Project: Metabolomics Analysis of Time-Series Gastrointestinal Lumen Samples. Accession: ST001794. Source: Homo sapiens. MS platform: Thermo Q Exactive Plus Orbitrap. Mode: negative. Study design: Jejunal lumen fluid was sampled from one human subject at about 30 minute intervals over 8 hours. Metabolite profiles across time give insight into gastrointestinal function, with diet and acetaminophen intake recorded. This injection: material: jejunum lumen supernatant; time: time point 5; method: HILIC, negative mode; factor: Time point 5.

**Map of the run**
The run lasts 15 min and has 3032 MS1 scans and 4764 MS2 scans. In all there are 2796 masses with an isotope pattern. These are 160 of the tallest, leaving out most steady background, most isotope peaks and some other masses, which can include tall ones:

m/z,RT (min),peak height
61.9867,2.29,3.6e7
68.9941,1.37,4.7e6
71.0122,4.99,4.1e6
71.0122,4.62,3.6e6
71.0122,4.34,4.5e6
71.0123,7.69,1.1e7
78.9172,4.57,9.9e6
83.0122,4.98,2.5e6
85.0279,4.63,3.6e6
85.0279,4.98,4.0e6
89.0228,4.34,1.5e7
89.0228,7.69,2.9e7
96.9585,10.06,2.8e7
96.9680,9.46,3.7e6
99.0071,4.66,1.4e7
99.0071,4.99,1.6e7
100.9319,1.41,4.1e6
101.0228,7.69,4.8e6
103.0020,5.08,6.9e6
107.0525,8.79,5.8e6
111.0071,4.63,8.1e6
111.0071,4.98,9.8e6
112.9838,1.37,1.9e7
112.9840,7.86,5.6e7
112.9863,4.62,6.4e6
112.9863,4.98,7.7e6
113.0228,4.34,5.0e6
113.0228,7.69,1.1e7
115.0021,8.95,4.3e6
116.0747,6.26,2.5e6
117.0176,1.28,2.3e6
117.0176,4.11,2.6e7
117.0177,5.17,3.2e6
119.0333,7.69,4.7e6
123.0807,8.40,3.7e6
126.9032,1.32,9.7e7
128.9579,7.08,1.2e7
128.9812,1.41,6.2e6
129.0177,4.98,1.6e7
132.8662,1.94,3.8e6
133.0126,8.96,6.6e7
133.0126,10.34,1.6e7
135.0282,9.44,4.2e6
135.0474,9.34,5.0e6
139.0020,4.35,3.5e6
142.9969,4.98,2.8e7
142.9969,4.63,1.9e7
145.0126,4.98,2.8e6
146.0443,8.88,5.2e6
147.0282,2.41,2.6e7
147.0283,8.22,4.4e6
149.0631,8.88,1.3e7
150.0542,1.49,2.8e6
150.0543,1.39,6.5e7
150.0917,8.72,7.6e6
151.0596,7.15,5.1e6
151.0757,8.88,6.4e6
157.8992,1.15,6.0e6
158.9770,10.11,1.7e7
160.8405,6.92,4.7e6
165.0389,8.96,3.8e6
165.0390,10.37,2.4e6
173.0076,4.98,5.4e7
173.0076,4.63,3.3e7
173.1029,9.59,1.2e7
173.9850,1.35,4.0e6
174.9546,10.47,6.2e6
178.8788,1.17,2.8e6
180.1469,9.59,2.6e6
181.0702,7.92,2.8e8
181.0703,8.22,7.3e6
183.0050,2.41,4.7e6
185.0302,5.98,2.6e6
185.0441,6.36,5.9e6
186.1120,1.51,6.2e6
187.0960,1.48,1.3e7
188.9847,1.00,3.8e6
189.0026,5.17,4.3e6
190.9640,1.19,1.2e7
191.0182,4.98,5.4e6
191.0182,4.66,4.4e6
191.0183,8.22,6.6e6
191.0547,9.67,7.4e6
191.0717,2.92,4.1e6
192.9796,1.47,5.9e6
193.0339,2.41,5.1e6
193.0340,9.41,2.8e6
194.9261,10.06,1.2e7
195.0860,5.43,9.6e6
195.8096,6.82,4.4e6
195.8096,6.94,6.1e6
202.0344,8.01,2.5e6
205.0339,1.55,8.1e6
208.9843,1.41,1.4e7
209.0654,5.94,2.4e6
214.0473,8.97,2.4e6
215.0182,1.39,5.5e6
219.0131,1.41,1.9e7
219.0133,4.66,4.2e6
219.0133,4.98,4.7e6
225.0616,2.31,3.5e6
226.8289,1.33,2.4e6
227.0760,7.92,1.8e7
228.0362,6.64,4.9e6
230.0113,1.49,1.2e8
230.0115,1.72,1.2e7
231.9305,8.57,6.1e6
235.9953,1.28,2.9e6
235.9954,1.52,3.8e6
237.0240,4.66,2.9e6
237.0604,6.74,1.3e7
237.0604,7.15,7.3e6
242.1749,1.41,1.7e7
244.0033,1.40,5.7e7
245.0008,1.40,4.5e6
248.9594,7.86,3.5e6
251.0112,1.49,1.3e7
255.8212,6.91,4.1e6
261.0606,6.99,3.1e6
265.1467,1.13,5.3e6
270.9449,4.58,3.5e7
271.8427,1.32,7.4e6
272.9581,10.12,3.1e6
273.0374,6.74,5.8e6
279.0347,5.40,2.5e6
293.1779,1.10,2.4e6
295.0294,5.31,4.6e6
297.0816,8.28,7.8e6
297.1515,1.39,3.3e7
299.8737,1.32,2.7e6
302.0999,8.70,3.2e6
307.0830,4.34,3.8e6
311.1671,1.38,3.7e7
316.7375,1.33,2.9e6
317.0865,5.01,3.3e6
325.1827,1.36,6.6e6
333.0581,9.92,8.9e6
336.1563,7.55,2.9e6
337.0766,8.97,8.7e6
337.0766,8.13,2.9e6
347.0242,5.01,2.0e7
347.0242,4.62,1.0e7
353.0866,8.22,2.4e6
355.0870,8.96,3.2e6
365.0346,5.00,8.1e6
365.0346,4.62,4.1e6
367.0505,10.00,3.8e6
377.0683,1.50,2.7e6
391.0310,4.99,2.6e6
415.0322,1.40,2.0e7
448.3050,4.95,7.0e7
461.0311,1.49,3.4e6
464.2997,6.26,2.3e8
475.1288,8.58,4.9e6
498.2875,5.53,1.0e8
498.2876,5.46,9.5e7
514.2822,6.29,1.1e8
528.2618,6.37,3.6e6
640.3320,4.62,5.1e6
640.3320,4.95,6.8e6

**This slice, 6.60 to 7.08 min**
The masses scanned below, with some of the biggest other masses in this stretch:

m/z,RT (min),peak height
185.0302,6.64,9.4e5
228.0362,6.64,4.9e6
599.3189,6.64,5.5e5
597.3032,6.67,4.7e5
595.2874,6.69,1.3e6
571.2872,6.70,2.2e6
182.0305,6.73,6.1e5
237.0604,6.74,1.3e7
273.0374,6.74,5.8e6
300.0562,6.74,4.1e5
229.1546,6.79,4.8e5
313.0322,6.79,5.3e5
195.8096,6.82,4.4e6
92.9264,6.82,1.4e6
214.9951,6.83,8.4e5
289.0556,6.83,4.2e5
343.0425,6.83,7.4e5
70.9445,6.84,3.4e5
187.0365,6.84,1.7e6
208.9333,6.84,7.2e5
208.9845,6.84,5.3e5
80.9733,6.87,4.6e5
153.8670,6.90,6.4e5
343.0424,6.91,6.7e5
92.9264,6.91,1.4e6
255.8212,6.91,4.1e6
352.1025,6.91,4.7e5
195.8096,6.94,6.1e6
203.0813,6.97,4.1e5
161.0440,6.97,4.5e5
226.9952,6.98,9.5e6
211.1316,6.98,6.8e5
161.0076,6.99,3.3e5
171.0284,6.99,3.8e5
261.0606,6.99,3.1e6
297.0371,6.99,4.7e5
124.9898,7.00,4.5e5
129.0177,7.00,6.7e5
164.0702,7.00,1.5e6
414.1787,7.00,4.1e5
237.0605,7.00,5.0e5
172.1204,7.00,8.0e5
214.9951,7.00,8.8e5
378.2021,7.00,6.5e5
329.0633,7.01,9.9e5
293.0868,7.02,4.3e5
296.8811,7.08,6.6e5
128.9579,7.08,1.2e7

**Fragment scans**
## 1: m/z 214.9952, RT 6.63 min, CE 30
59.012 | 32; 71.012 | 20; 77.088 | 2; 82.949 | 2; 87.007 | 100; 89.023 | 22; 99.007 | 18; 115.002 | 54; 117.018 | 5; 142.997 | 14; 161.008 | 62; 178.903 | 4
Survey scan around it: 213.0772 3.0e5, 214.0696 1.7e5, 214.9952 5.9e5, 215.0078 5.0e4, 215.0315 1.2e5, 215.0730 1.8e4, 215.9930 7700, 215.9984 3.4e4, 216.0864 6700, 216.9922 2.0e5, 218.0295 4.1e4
By mass alone: 142.997 C5H3O5-, 115.002 C4H3O4-, 89.023 C3H5O3-, 87.007 C3H3O3-, 71.012 C3H3O2-, 59.012 C2H3O2-. Possible markers: 89.023 (lactate). Ranked ion formulas (unconfirmed): C5H8ClO7-, score 0.25. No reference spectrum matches.

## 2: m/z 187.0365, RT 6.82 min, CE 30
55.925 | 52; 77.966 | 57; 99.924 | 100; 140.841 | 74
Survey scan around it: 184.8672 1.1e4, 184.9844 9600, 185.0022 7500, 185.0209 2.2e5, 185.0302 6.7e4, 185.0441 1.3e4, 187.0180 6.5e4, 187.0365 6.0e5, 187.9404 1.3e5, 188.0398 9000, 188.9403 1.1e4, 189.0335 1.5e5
Reads as inorganic or metal-containing ion. Confidence 0.65.

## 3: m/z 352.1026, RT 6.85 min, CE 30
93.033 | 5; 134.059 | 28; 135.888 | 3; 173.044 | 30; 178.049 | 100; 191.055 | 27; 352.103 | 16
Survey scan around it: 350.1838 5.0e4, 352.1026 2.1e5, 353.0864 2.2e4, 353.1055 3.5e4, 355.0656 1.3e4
Ion formula C16H18NO8-; adduct and structure open. Confidence 1.00. Likely class: Organooxygen compounds.
Assigned peaks:
352.103: C16H18NO8- precursor
191.055: C7H11O6-
178.049: C9H8NO3-
173.044: C7H9O5-
134.059: C8H8NO-
93.033: C6H5O-

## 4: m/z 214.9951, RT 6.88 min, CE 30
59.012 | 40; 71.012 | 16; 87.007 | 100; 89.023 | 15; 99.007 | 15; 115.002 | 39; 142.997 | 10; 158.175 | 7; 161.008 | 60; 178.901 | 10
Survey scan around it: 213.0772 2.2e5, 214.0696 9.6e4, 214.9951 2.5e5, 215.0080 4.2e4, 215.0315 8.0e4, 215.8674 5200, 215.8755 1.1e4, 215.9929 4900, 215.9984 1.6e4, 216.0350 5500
By mass alone: 142.997 C5H3O5-, 115.002 C4H3O4-, 89.023 C3H5O3-, 87.007 C3H3O3-, 71.012 C3H3O2-, 59.012 C2H3O2-. Possible markers: 89.023 (lactate). Ranked ion formulas (unconfirmed): C5H8ClO7-, score 0.25. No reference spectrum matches.

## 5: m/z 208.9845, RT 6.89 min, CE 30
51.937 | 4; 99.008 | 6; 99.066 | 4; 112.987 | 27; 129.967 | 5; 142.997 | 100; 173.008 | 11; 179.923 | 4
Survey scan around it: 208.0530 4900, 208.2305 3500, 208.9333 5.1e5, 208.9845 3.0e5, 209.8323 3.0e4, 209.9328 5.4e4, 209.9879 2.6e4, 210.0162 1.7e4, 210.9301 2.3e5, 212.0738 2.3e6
Likely Dehydroascorbic acid, O=C1OC(C(O)CO)C(=O)C1=O (C6H6O6, [M+Cl]-). Confidence 0.79. The spectrum may be mixed.
Assigned peaks:
173.008: C6H5O6- (loss of HCl)
142.997: C5H3O5- (*C(O)C1OC(=O)C(=O)C1=O)
112.987: C4HO4- (*C1OC(=O)C(=O)C1=O)
99.008: C4H3O3-
Possible structures for C6H6O6 [M+Cl]- (probability):
Dehydroascorbic acid, O=C1OC(C(O)CO)C(=O)C1=O (0.79)
none of these (0.21)

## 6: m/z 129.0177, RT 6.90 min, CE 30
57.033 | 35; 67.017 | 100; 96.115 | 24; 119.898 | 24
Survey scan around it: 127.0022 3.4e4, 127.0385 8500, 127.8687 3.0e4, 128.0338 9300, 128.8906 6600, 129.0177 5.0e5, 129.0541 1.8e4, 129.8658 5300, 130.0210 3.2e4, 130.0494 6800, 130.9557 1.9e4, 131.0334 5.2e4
Best ion formula, uncertain: C5H5O4-. Confidence 0.52.
Assigned peaks:
67.017: C4H3O- (loss of CH2O3)
57.033: C3H5O- (loss of C2O3)

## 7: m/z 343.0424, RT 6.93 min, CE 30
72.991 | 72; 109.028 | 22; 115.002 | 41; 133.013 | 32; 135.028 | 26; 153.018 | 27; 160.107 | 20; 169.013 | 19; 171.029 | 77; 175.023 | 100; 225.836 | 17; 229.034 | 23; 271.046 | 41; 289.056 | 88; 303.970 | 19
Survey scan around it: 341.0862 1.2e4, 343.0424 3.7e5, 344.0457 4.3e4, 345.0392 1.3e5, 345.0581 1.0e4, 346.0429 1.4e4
By mass alone: 115.002 C4H3O4-, 72.991 C2HO3-. Ranked ion formulas (unconfirmed): C11H16ClO10-, score 0.24. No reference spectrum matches.

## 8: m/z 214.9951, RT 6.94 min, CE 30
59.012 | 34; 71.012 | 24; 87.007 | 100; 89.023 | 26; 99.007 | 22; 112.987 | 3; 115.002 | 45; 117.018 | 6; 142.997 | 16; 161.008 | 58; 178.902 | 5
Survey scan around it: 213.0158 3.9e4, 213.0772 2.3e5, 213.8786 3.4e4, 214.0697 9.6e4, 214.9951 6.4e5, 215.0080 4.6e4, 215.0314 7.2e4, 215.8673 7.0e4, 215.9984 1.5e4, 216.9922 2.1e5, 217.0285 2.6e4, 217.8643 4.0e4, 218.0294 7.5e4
By mass alone: 142.997 C5H3O5-, 115.002 C4H3O4-, 89.023 C3H5O3-, 87.007 C3H3O3-, 71.012 C3H3O2-, 59.012 C2H3O2-. Possible markers: 89.023 (lactate). Ranked ion formulas (unconfirmed): C5H8ClO7-, score 0.30. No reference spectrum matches.

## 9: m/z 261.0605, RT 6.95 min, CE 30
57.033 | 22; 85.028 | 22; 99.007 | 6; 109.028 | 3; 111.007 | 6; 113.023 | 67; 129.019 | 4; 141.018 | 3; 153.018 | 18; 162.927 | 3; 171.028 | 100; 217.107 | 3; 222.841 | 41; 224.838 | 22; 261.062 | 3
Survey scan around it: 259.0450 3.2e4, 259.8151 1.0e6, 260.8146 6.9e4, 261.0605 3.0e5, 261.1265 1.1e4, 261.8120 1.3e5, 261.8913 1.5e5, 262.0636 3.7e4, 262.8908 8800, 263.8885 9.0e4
C10H13O8-; most likely C10H14O8 as [M-H]-. No structure assigned. Confidence 0.88.
Assigned peaks:
261.062: C10H13O8- precursor
171.028: C7H7O5- (loss of C3H6O3)
153.018: C7H5O4-
129.019: C5H5O4-
113.023: C5H5O3-
111.007: C5H3O3-
99.007: C4H3O3-
85.028: C4H5O2-
57.033: C3H5O-

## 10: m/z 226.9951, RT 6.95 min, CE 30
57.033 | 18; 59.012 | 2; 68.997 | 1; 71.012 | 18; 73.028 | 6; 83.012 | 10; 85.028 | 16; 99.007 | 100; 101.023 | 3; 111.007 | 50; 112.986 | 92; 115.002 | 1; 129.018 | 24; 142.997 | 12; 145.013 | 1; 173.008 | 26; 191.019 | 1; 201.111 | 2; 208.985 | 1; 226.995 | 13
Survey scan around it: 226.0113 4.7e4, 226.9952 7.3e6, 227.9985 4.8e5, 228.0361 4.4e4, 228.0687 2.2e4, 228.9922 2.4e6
C6H8ClO7-; most likely C6H9ClO7 as [M-H]-. No structure assigned. Confidence 0.81.
Assigned peaks:
226.995: C6H8ClO7- precursor
173.008: C6H5O6-
142.997: C5H3O5-
129.018: C5H5O4- (loss of CH3ClO3)
112.986: C4HO4-
111.007: C5H3O3-
99.007: C4H3O3-
85.028: C4H5O2-
83.012: C4H3O2-
73.028: C3H5O2-
71.012: C3H3O2-
57.033: C3H5O-
Possible structures (probability):
O=C1OC(C(O)CO)C2(O)OC12O as [M+Cl]- (0.08)
5-[(1S)-1,2-dihydroxyethyl]-4-hydroperoxyoxolane-2,3-dione, O=C1OC(C(O)CO)C(OO)C1=O as [M+Cl]- (0.07)
5-[(1S)-1,2-dihydroxyethyl]-3,3-dihydroxyoxolane-2,4-dione, O=C1OC(C(O)CO)C(=O)C1(O)O as [M+Cl]- (0.06)
O=C(O)C(O)C(O)C(Cl)C(O)C(=O)O as [M-H]- (in silico) (0.04)
none of these (0.75)

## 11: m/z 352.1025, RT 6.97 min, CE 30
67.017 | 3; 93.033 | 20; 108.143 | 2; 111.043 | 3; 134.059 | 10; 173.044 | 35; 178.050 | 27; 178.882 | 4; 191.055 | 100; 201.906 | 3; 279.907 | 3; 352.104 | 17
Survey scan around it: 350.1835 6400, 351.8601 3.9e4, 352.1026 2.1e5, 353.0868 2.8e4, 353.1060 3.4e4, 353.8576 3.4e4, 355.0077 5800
Ion formula C16H18NO8-; adduct and structure open. Confidence 1.00. Likely class: Organooxygen compounds.
Assigned peaks:
352.104: C16H18NO8- precursor
191.055: C7H11O6-
178.050: C9H8NO3-
173.044: C7H9O5-
134.059: C8H8NO-
93.033: C6H5O-

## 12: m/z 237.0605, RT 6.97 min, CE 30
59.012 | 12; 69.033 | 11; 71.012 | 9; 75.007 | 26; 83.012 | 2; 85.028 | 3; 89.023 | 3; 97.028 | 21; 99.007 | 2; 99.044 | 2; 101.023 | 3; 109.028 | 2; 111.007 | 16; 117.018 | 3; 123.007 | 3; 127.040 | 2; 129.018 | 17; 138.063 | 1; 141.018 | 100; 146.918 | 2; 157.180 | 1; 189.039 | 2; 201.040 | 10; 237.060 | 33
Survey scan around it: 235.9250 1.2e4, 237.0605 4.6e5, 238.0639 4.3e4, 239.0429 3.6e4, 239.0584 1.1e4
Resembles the [M-H]- spectrum of Glucoheptonic acid (O=C(O)C(O)C(O)C(O)C(O)C(O)CO, m/z 225.0616); the precursor differs by +C. (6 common, 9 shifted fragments) Formula C8H14O8, [M-H]-. The scaffold is a hypothesis.
Assigned peaks:
237.060: C8H13O8- precursor
201.040: C8H9O6- (loss of 2 H2O)
189.039: C7H9O6- (loss of CH4O2)
141.018: C6H5O4-
129.018: C5H5O4-
127.040: C6H7O3-
117.018: C4H5O4-
111.007: C5H3O3-
109.028: C6H5O2-
101.023: C4H5O3-
99.044: C5H7O2-
99.007: C4H3O3-
97.028: C5H5O2-
89.023: C3H5O3-
85.028: C4H5O2-
83.012: C4H3O2-
75.007: C2H3O3-
71.012: C3H3O2-
69.033: C4H5O-
59.012: C2H3O2-

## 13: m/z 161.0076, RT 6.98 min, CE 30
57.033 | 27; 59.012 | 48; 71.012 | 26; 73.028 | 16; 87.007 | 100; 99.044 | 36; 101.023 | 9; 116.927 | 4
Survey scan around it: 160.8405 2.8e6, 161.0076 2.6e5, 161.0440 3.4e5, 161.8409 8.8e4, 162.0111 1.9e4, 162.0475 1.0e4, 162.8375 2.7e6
Ion formula C5H5O6-; adduct and structure open. Confidence 1.00.
Assigned peaks:
87.007: C3H3O3- (loss of C2H2O3)
73.028: C3H5O2- (loss of C2O4)
71.012: C3H3O2- (loss of C2H2O4)
59.012: C2H3O2-

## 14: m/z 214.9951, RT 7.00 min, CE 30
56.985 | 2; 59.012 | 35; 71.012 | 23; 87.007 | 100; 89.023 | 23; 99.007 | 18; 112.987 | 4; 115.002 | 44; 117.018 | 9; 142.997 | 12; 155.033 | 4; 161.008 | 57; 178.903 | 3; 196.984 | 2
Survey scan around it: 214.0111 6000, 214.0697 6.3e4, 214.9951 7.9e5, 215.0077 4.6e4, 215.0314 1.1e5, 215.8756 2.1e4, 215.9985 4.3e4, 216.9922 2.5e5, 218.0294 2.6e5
By mass alone: 142.997 C5H3O5-, 115.002 C4H3O4-, 89.023 C3H5O3-, 87.007 C3H3O3-, 71.012 C3H3O2-, 59.012 C2H3O2-. Possible markers: 89.023 (lactate). Ranked ion formulas (unconfirmed): C5H8ClO7-, score 0.21. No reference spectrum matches.

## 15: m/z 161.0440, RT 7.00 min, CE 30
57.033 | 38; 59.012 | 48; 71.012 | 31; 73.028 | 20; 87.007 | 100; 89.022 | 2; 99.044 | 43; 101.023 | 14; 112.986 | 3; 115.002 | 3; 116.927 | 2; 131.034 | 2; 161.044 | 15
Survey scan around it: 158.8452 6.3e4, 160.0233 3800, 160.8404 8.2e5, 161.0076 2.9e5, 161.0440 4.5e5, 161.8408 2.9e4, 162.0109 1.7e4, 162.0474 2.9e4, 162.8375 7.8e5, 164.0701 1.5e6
Ion formula C6H9O5-; adduct and structure open. Confidence 1.00.
Assigned peaks:
161.044: C6H9O5- precursor
101.023: C4H5O3- (loss of C2H4O2)
99.044: C5H7O2- (loss of CH2O3)
87.007: C3H3O3- (loss of C3H6O2)
73.028: C3H5O2- (loss of C3H4O3)
71.012: C3H3O2- (loss of C3H6O3)
59.012: C2H3O2-
57.033: C3H5O-

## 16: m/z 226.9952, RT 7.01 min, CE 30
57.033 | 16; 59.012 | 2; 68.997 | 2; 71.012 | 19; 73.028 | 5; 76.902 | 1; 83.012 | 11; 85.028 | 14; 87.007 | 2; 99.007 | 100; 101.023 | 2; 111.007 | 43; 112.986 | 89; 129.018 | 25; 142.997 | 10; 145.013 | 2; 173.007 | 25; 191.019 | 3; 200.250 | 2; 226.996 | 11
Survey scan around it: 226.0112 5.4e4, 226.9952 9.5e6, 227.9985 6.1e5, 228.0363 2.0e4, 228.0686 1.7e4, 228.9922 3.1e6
C6H8ClO7-; most likely C6H9ClO7 as [M-H]-. No structure assigned. Confidence 0.81.
Assigned peaks:
226.996: C6H8ClO7- precursor
173.007: C6H5O6-
142.997: C5H3O5-
129.018: C5H5O4- (loss of CH3ClO3)
112.986: C4HO4-
111.007: C5H3O3-
99.007: C4H3O3-
85.028: C4H5O2-
83.012: C4H3O2-
73.028: C3H5O2-
71.012: C3H3O2-
57.033: C3H5O-
Possible structures (probability):
O=C1OC(C(O)CO)C2(O)OC12O as [M+Cl]- (0.08)
5-[(1S)-1,2-dihydroxyethyl]-4-hydroperoxyoxolane-2,3-dione, O=C1OC(C(O)CO)C(OO)C1=O as [M+Cl]- (0.07)
5-[(1S)-1,2-dihydroxyethyl]-3,3-dihydroxyoxolane-2,4-dione, O=C1OC(C(O)CO)C(=O)C1(O)O as [M+Cl]- (0.06)
O=C(O)C(O)C(O)C(Cl)C(O)C(=O)O as [M-H]- (in silico) (0.04)
none of these (0.75)

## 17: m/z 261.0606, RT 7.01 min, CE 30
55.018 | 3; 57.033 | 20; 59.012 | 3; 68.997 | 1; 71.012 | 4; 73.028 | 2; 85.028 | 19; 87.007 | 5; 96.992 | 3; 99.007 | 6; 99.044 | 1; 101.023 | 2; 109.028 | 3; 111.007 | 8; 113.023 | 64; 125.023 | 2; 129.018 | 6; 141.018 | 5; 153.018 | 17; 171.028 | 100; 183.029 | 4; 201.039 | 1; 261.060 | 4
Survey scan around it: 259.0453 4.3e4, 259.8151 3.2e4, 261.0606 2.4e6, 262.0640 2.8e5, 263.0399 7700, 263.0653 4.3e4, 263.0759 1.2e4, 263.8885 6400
C10H13O8-; most likely C10H14O8 as [M-H]-. No structure assigned. Confidence 0.90.
Assigned peaks:
261.060: C10H13O8- precursor
171.028: C7H7O5- (loss of C3H6O3)
153.018: C7H5O4-
141.018: C6H5O4-
129.018: C5H5O4-
113.023: C5H5O3-
111.007: C5H3O3-
99.007: C4H3O3-
87.007: C3H3O3-
85.028: C4H5O2-
57.033: C3H5O-

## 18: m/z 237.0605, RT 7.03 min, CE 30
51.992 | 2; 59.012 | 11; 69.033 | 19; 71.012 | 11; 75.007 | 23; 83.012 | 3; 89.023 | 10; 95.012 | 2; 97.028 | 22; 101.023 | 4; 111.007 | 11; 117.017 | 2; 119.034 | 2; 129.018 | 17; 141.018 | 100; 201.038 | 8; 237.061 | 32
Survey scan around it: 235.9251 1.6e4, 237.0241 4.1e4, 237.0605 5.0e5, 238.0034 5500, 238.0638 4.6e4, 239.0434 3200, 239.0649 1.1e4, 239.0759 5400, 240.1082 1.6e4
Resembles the [M-H]- spectrum of Glucoheptonic acid (O=C(O)C(O)C(O)C(O)C(O)C(O)CO, m/z 225.0616); the precursor differs by +C. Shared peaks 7, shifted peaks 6. Likely C8H14O8, observed as [M-H]-. The formula is firmer than the structure.
Assigned peaks:
237.061: C8H13O8- precursor
201.038: C8H9O6- (loss of 2 H2O)
141.018: C6H5O4-
129.018: C5H5O4-
119.034: C4H7O4-
117.017: C4H5O4-
111.007: C5H3O3-
101.023: C4H5O3-
97.028: C5H5O2-
95.012: C5H3O2-
89.023: C3H5O3-
83.012: C4H3O2-
75.007: C2H3O3-
71.012: C3H3O2-
69.033: C4H5O-
59.012: C2H3O2-

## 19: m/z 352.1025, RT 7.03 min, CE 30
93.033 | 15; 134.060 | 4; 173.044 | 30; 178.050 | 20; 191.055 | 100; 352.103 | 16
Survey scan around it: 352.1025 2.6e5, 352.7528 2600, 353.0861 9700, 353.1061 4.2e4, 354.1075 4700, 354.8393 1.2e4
C16H18NO8-; most likely C16H19NO8 as [M-H]-. No structure assigned. Confidence 0.98. Likely class: Organooxygen compounds.
Assigned peaks:
352.103: C16H18NO8- precursor
191.055: C7H11O6-
178.050: C9H8NO3-
173.044: C7H9O5-
134.060: C8H8NO-
93.033: C6H5O-
Possible structures for C16H19NO8 [M-H]- (probability):
Nc1cc(C=CC(=O)OC2CC(O)(C(=O)O)CC(O)C2O)ccc1O (0.09)
Nc1ccc(C=CC(=O)OC2C(O)CC(O)(C(=O)O)CC2O)cc1O (0.06)
Nc1cc(C=CC(=O)OC2C(O)CC(O)(C(=O)O)CC2O)ccc1O (0.05)
Nc1ccc(C=CC(=O)OC2CC(O)(C(=O)O)CC(O)C2O)cc1O (0.05)
none of these (0.75)

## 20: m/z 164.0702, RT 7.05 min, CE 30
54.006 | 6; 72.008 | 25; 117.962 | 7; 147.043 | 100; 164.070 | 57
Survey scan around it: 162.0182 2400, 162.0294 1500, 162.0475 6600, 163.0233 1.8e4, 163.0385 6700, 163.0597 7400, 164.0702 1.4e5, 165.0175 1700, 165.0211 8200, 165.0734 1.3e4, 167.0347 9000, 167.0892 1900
C9H10NO2-; most likely C9H11NO2 as [M-H]-. No structure assigned. Confidence 0.88.
Assigned peaks:
164.070: C9H10NO2- precursor
147.043: C9H7O2- (loss of NH3)
72.008: C2H2NO2- (loss of C7H8)

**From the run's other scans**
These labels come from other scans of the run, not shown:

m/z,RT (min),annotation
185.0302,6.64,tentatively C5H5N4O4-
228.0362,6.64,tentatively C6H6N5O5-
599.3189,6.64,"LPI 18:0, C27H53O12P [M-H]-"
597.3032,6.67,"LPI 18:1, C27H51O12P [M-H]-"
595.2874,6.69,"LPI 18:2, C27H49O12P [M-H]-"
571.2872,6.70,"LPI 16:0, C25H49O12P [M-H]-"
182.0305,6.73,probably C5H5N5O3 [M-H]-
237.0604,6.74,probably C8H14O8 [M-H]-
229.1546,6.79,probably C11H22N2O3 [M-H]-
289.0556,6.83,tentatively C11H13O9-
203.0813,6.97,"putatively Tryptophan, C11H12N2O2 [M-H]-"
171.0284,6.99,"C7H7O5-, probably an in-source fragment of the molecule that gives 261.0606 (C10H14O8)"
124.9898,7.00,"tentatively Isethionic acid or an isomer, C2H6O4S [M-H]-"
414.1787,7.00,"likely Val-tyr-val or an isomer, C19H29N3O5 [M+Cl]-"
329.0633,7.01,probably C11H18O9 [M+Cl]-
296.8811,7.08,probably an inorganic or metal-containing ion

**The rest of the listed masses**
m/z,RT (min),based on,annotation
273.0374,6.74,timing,probably [M+Cl]- of the molecule that gives 237.0604 (C8H14O8)
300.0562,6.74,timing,probably [M+NO3]- of the molecule that gives 237.0604 (C8H14O8)
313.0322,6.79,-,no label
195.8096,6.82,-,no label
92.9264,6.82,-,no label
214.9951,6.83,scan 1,no label
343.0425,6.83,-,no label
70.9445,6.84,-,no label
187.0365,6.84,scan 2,probably an inorganic or metal-containing ion
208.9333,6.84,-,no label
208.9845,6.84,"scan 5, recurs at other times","likely Dehydroascorbic acid, C6H6O6 [M+Cl]- (the spectrum may be mixed) (perhaps background, or a peak's tail)"
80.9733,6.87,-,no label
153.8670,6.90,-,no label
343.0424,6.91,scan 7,no label
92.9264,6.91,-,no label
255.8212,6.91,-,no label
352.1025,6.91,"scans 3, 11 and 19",probably C16H19NO8 [M-H]-
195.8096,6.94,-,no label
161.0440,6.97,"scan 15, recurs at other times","C6H9O5- (perhaps background, or a peak's tail)"
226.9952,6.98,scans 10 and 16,probably C6H9ClO7 [M-H]-
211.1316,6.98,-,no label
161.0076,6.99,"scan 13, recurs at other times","C5H5O6- (perhaps background, or a peak's tail)"
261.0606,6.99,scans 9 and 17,probably C10H14O8 [M-H]-
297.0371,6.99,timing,probably [M+Cl]- of the molecule that gives 261.0606 (C10H14O8)
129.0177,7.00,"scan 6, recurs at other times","tentatively C5H5O4- (perhaps background, or a peak's tail)"
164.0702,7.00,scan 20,probably C9H11NO2 [M-H]-
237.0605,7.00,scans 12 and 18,probably C8H14O8 [M-H]-
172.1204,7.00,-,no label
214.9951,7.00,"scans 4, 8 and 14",no label
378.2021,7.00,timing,probably [M-H]- of the molecule that gives 414.1787 (likely Val-tyr-val or an isomer)
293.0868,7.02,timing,probably [M-H]- of the molecule that gives 329.0633 (C11H18O9)
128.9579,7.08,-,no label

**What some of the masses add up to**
- At 6.74 min, 3 masses probably come from one molecule, C8H14O8: 237.0604 [M-H]-, 273.0374 [M+Cl]- and 300.0562 [M+NO3]-.
- At 6.99 min, 3 masses probably come from one molecule, C10H14O8: 261.0606 [M-H]-, 297.0371 [M+Cl]- and 171.0284 fragment.
- At 7.00 min, 2 masses probably come from one molecule, likely Val-tyr-val or an isomer (C19H29N3O5): 414.1787 [M+Cl]- and 378.2021 [M-H]-.
- At 7.01 min, 2 masses probably come from one molecule, C11H18O9: 329.0633 [M+Cl]- and 293.0868 [M-H]-.